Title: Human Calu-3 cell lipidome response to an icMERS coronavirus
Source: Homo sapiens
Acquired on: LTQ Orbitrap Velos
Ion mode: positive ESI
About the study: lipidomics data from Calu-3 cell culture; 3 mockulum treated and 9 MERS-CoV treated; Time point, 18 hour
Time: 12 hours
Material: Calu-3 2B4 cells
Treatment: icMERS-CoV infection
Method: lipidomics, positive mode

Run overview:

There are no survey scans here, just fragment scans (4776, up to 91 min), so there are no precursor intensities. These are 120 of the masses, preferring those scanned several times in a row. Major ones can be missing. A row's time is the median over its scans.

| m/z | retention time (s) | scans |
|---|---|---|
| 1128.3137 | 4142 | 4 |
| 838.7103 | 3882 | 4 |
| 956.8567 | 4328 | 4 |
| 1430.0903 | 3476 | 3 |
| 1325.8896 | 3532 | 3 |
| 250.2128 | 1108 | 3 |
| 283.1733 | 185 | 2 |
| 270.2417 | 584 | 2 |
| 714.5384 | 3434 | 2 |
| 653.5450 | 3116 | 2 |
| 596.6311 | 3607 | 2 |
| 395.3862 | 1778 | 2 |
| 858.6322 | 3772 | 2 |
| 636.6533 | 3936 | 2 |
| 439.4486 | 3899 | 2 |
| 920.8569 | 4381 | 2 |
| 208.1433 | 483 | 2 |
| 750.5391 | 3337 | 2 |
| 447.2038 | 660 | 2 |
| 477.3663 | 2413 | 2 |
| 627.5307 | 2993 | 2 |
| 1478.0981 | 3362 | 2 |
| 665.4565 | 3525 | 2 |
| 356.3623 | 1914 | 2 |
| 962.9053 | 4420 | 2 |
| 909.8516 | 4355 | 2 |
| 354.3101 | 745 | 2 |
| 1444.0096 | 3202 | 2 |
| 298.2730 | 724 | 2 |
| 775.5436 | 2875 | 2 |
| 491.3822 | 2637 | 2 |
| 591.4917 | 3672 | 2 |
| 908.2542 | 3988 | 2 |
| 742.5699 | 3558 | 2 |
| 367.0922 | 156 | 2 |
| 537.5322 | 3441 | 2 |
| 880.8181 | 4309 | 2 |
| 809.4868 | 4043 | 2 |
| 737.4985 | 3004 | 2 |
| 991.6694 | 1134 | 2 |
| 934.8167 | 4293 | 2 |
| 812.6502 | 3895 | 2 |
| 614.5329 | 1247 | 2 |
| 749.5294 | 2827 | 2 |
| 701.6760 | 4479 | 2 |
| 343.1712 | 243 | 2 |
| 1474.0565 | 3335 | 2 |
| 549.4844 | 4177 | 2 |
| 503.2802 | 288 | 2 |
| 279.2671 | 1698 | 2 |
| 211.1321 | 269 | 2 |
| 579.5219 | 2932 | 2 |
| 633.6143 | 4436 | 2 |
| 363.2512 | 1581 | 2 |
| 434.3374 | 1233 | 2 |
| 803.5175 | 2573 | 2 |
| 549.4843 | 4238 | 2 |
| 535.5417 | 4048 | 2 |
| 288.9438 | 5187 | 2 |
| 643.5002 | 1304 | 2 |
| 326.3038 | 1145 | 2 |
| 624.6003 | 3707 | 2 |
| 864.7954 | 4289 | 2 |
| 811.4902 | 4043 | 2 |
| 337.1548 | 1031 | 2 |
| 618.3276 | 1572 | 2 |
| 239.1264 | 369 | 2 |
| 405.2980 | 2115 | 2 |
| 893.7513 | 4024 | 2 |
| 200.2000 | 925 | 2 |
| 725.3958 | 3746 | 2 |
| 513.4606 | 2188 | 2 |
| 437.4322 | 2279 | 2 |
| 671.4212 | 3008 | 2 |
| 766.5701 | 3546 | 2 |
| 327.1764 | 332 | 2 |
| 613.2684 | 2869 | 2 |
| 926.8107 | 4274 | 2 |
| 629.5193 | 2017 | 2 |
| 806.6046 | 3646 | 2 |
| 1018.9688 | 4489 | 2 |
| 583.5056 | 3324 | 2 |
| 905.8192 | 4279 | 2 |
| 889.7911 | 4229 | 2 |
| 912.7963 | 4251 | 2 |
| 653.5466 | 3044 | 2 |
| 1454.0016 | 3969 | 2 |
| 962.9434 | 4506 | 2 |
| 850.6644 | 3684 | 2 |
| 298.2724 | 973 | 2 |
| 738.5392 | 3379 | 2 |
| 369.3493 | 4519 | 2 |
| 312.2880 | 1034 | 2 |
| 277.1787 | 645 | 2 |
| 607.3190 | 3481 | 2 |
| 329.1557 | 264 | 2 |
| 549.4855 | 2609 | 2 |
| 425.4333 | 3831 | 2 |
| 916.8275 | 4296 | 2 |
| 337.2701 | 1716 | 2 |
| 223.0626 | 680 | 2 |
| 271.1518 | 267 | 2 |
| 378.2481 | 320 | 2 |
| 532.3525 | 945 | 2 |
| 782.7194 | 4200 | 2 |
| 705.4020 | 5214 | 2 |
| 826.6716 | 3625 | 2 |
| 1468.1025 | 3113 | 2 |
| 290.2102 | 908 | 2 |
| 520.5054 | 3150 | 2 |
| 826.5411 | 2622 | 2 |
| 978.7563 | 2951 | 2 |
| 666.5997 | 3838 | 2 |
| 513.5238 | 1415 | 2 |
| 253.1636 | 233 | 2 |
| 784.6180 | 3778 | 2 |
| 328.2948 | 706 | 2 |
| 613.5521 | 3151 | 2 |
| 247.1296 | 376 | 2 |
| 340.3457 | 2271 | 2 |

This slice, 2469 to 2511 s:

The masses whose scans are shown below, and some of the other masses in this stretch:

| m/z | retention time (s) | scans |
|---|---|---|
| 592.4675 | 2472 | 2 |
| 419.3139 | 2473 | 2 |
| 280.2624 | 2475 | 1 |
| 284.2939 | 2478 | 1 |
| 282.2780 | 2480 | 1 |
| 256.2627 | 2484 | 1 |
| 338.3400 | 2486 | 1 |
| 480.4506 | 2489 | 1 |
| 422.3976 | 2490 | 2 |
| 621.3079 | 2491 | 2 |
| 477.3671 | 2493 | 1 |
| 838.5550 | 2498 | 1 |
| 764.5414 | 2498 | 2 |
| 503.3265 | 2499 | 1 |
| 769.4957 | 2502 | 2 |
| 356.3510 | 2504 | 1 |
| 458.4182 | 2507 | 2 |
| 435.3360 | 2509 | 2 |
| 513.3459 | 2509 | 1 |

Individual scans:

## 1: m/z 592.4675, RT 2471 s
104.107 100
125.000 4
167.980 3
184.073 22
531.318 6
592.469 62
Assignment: Likely formula C32H66NO6P ([M+H]+, ion C32H67NO6P+). Estimated probability 0.98. Class: Glycerophospholipids.
Assigned peaks:
  104.107 C5H14NO+
  184.073 C5H15NO4P+
  592.469 precursor

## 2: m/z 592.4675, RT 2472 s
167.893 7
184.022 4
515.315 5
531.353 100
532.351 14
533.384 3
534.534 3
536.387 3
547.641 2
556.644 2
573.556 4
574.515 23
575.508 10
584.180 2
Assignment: Ion formula C32H67NO6P+; adduct and structure open. A better scan would help confirm this. Much of the strong signal is not assigned to this ion.

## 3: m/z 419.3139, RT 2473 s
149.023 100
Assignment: Likely formula C26H42O4 ([M+H]+, ion C26H43O4+). Estimated probability 0.77. Class: Benzene and substituted derivatives.
Assigned peaks:
  149.023 C8H5O3+

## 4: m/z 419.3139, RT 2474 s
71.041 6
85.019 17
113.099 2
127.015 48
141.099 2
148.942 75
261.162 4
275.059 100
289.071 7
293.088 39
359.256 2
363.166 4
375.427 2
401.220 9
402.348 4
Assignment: Ion formula C26H43O4+; adduct and structure open. A better scan would help confirm this. Much of the strong signal is not assigned to this ion.

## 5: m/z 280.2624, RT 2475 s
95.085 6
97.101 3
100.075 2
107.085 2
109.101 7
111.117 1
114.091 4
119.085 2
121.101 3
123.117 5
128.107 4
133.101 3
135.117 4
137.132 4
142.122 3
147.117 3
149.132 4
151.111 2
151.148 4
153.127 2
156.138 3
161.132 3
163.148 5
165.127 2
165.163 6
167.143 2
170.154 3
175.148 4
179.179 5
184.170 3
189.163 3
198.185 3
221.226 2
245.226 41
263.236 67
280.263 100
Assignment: Ion formula C18H34NO+; adduct and structure open. Estimated probability 1.00. Class: Fatty Acyls.
Assigned peaks:
  95.085 C7H11+ loss of C11H23NO
  97.101 C7H13+ loss of C11H21NO
  109.101 C8H13+ loss of C10H21NO
  114.091 C6H12NO+ loss of C12H22
  121.101 C9H13+ loss of C9H21NO
  123.117 C9H15+ loss of C9H19NO
  128.107 C7H14NO+ loss of C11H20
  133.101 C10H13+
  135.117 C10H15+ loss of C8H19NO
  137.132 C10H17+ loss of C8H17NO
  142.122 C8H16NO+ loss of C10H18
  147.117 C11H15+
  149.132 C11H17+ loss of C7H17NO
  151.148 C11H19+ loss of C7H15NO
  156.138 C9H18NO+ loss of C9H16
  163.148 C12H19+ loss of C6H15NO
  165.163 C12H21+ loss of C6H13NO
  170.154 C10H20NO+ loss of C8H14
  179.179 C13H23+ loss of C5H11NO
  184.170 C11H22NO+ loss of C7H12
  198.185 C12H24NO+ loss of C6H10
  245.226 C18H29+ loss of H2O + NH3
  263.236 C18H31O+ loss of NH3
  280.263 precursor

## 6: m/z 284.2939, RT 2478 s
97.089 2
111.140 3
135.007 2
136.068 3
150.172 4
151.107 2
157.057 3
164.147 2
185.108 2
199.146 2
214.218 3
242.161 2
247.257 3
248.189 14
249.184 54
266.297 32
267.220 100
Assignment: Tentative composition C18H38NO+. Much of the strong signal is not assigned to this ion.

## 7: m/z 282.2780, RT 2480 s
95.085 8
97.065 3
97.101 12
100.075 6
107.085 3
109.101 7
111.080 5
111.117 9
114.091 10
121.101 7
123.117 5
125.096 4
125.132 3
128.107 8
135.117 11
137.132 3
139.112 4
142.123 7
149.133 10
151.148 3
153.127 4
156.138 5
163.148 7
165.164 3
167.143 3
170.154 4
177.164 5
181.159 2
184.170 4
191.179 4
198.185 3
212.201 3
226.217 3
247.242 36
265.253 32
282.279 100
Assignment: Tentatively the lipid FA 18:1 amide (C18H35NO, [M+H]+). Estimated probability 0.61.
Assigned peaks:
  95.085 C7H11+ loss of C11H25NO
  97.065 C6H9O+ loss of C12H27N
  97.101 C7H13+ loss of C11H23NO
  100.075 C5H10NO+ loss of C13H26
  107.085 C8H11+
  109.101 C8H13+ loss of C10H23NO
  111.080 C7H11O+ loss of C11H25N
  111.117 C8H15+ loss of C10H21NO
  114.091 C6H12NO+ loss of C12H24
  121.101 C9H13+
  123.117 C9H15+ loss of C9H21NO
  125.096 C8H13O+ loss of C10H23N
  125.132 C9H17+ loss of C9H19NO
  128.107 C7H14NO+ loss of C11H22
  135.117 C10H15+
  137.132 C10H17+ loss of C8H19NO
  139.112 C9H15O+ loss of C9H21N
  142.123 C8H16NO+ loss of C10H20
  149.133 C11H17+
  151.148 C11H19+ loss of C7H17NO
  153.127 C10H17O+ loss of C8H19N
  156.138 C9H18NO+ loss of C9H18
  165.164 C12H21+ loss of C6H15NO
  167.143 C11H19O+ loss of C7H17N
  170.154 C10H20NO+ loss of C8H16
  181.159 C12H21O+ loss of C6H15N
  184.170 C11H22NO+ loss of C7H14
  198.185 C12H24NO+ loss of C6H12
  212.201 C13H26NO+ loss of C5H10
  226.217 C14H28NO+ loss of C4H8
  247.242 C18H31+ loss of H2O + NH3
  265.253 C18H33O+ loss of NH3
  282.279 precursor

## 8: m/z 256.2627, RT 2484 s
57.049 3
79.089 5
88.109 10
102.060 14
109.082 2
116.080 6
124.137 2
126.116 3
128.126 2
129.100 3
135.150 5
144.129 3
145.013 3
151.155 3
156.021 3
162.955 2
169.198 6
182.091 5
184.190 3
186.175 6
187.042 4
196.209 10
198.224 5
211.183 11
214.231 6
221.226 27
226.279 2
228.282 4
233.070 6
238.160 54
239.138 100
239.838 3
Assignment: Tentative composition C16H34NO+. A better scan would help confirm this. Much of the strong signal is not assigned to this ion.

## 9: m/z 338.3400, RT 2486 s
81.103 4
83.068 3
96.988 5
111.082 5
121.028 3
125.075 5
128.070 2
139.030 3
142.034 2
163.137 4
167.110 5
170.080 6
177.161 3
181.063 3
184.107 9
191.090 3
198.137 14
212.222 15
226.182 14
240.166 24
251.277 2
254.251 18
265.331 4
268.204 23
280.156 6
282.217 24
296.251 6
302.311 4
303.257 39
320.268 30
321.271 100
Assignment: Tentative composition C22H44NO+. A better scan would help confirm this.

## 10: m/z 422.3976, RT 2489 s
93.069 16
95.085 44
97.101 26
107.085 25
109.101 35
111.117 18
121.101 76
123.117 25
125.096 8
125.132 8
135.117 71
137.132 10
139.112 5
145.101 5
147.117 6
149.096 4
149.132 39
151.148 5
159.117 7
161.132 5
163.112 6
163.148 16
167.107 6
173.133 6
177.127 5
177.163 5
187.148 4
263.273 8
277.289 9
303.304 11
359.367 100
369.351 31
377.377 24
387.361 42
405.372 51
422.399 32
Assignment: Tentative composition C27H52NO2+. Estimated probability 0.89.
Assigned peaks:
  93.069 C7H9+
  95.085 C7H11+
  97.101 C7H13+
  107.085 C8H11+
  109.101 C8H13+
  111.117 C8H15+
  121.101 C9H13+
  123.117 C9H15+
  125.096 C8H13O+
  125.132 C9H17+
  135.117 C10H15+
  137.132 C10H17+
  139.112 C9H15O+
  145.101 C11H13+
  147.117 C11H15+
  149.096 C10H13O+
  149.132 C11H17+
  151.148 C11H19+
  159.117 C12H15+
  161.132 C12H17+
  163.112 C11H15O+
  163.148 C12H19+
  167.107 C10H15O2+
  173.133 C13H17+
  177.127 C12H17O+
  177.163 C13H21+
  187.148 C14H19+
  263.273 C19H35+ loss of C8H17NO2
  277.289 C20H37+ loss of C7H15NO2
  303.304 C22H39+ loss of C5H13NO2
  359.367 C26H47+ loss of CH5NO2
  369.351 C27H45+ loss of 2 H2O + NH3
  377.377 C26H49O+ loss of CH3NO
  387.361 C27H47O+ loss of H2O + NH3
  405.372 C27H49O2+ loss of NH3
  422.399 precursor

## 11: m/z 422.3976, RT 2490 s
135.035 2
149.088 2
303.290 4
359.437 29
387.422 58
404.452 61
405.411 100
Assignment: Tentative composition C27H52NO2+. A better scan would help confirm this. Much of the strong signal is not assigned to this ion.

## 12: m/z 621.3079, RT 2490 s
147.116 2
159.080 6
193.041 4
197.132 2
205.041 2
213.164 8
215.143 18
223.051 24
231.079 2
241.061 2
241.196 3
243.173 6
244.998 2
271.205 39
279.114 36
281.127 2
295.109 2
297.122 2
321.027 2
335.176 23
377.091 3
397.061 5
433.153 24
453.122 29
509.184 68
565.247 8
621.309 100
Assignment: Likely formula C33H50O7P2 ([M+H]+, ion C33H51O7P2+). Estimated probability 0.96. Class: Benzene and substituted derivatives.
Assigned peaks:
  159.080 C11H11O+
  213.164 C16H21+
  215.143 C15H19O+
  223.051 C11H12O3P+
  241.196 C18H25+
  243.173 C17H23O+
  271.205 C19H27O+
  279.114 C15H20O3P+
  335.176 C19H28O3P+
  377.091 C15H23O7P2+
  397.061 C17H19O7P2+
  433.153 C19H31O7P2+ loss of C14H20
  453.122 C21H27O7P2+ loss of C12H24
  509.184 C25H35O7P2+ loss of C8H16
  565.247 C29H43O7P2+ loss of C4H8
  621.309 precursor

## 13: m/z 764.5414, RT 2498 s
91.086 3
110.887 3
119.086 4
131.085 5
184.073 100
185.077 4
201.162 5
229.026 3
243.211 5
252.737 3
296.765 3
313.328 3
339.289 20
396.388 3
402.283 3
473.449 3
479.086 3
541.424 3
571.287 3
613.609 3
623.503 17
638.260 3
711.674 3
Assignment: Tentative composition C40H79NO10P+. A better scan would help confirm this. Estimated probability 0.71.
Assigned peaks:
  131.085 C10H11+
  184.073 C5H15NO4P+
  243.211 C18H27+
  339.289 C21H39O3+

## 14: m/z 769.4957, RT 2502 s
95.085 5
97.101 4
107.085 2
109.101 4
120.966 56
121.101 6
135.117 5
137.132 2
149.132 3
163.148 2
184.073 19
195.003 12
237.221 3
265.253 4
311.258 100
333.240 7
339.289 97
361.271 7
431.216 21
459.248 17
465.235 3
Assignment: Tentative composition C40H75NaO10P+. Estimated probability 0.69. Class: Glycerophospholipids.
Assigned peaks:
  95.085 C7H11+
  97.101 C7H13+
  109.101 C8H13+
  121.101 C9H13+
  135.117 C10H15+
  195.003 C3H9NaO6P+
  265.253 C18H33O+
  311.258 C19H35O3+
  333.240 C19H34NaO3+
  339.289 C21H39O3+
  361.271 C21H38NaO3+
  431.216 C19H37NaO7P+
  459.248 C21H41NaO7P+

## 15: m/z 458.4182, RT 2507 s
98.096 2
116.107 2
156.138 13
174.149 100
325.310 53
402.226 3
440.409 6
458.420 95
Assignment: Likely formula C27H55NO4 ([M+H]+, ion C27H56NO4+). Estimated probability 0.94. Class: Fatty Acyls.
Chance of each structure for C27H55NO4 [M+H]+:
  CCCCCCCCCCCCCCCCCC(=O)OC(C)CN(CC(C)O)CC(C)O (in silico): 10%
  other: 90%
Assigned peaks:
  156.138 C9H18NO+
  174.149 C9H20NO2+
  325.310 C21H41O2+ loss of C6H15NO2
  440.409 C27H54NO3+ loss of H2O
  458.420 precursor

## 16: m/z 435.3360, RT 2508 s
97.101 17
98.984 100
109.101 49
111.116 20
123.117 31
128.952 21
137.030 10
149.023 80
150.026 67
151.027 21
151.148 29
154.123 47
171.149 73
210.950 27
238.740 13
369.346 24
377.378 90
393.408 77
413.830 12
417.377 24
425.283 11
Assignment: Low-mass fragments fit 171.149 C9H19N2O+, 154.123 C9H16NO+, 151.148 C11H19+, 123.117 C9H15+, 111.116 C8H15+, 109.101 C8H13+, 97.101 C7H13+.

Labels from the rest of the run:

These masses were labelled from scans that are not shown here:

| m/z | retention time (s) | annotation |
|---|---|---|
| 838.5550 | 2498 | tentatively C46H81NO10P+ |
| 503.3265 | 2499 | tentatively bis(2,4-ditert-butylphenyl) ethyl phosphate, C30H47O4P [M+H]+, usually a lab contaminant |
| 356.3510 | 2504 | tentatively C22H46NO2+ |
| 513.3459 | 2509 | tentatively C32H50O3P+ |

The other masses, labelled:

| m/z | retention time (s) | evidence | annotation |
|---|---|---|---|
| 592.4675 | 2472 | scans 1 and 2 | probably C32H66NO6P [M+H]+ |
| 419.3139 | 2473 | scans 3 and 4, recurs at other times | probably C26H42O4 [M+H]+ (perhaps background, or a peak's tail) |
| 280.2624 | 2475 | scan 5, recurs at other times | C18H34NO+ (perhaps background, or a peak's tail) |
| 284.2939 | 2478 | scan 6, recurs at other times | tentatively C18H38NO+ (the spectrum may be mixed) (perhaps background, or a peak's tail) |
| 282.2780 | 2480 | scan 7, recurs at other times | tentatively FA 18:1 amide, C18H35NO [M+H]+, usually a lab contaminant (perhaps background, or a peak's tail) |
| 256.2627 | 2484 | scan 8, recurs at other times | tentatively C16H34NO+ (the spectrum may be mixed) (perhaps background, or a peak's tail) |
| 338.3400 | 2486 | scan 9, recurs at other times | tentatively C22H44NO+ (perhaps background, or a peak's tail) |
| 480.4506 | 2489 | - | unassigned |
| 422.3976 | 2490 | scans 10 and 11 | tentatively C27H52NO2+ |
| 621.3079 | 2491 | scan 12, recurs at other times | probably C33H50O7P2 [M+H]+ (perhaps background, or a peak's tail) |
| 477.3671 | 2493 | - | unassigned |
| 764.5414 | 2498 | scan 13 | tentatively C40H79NO10P+ |
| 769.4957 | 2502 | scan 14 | tentatively C40H75NaO10P+ |
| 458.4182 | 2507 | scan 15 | probably C27H55NO4 [M+H]+ |
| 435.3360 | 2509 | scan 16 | unassigned |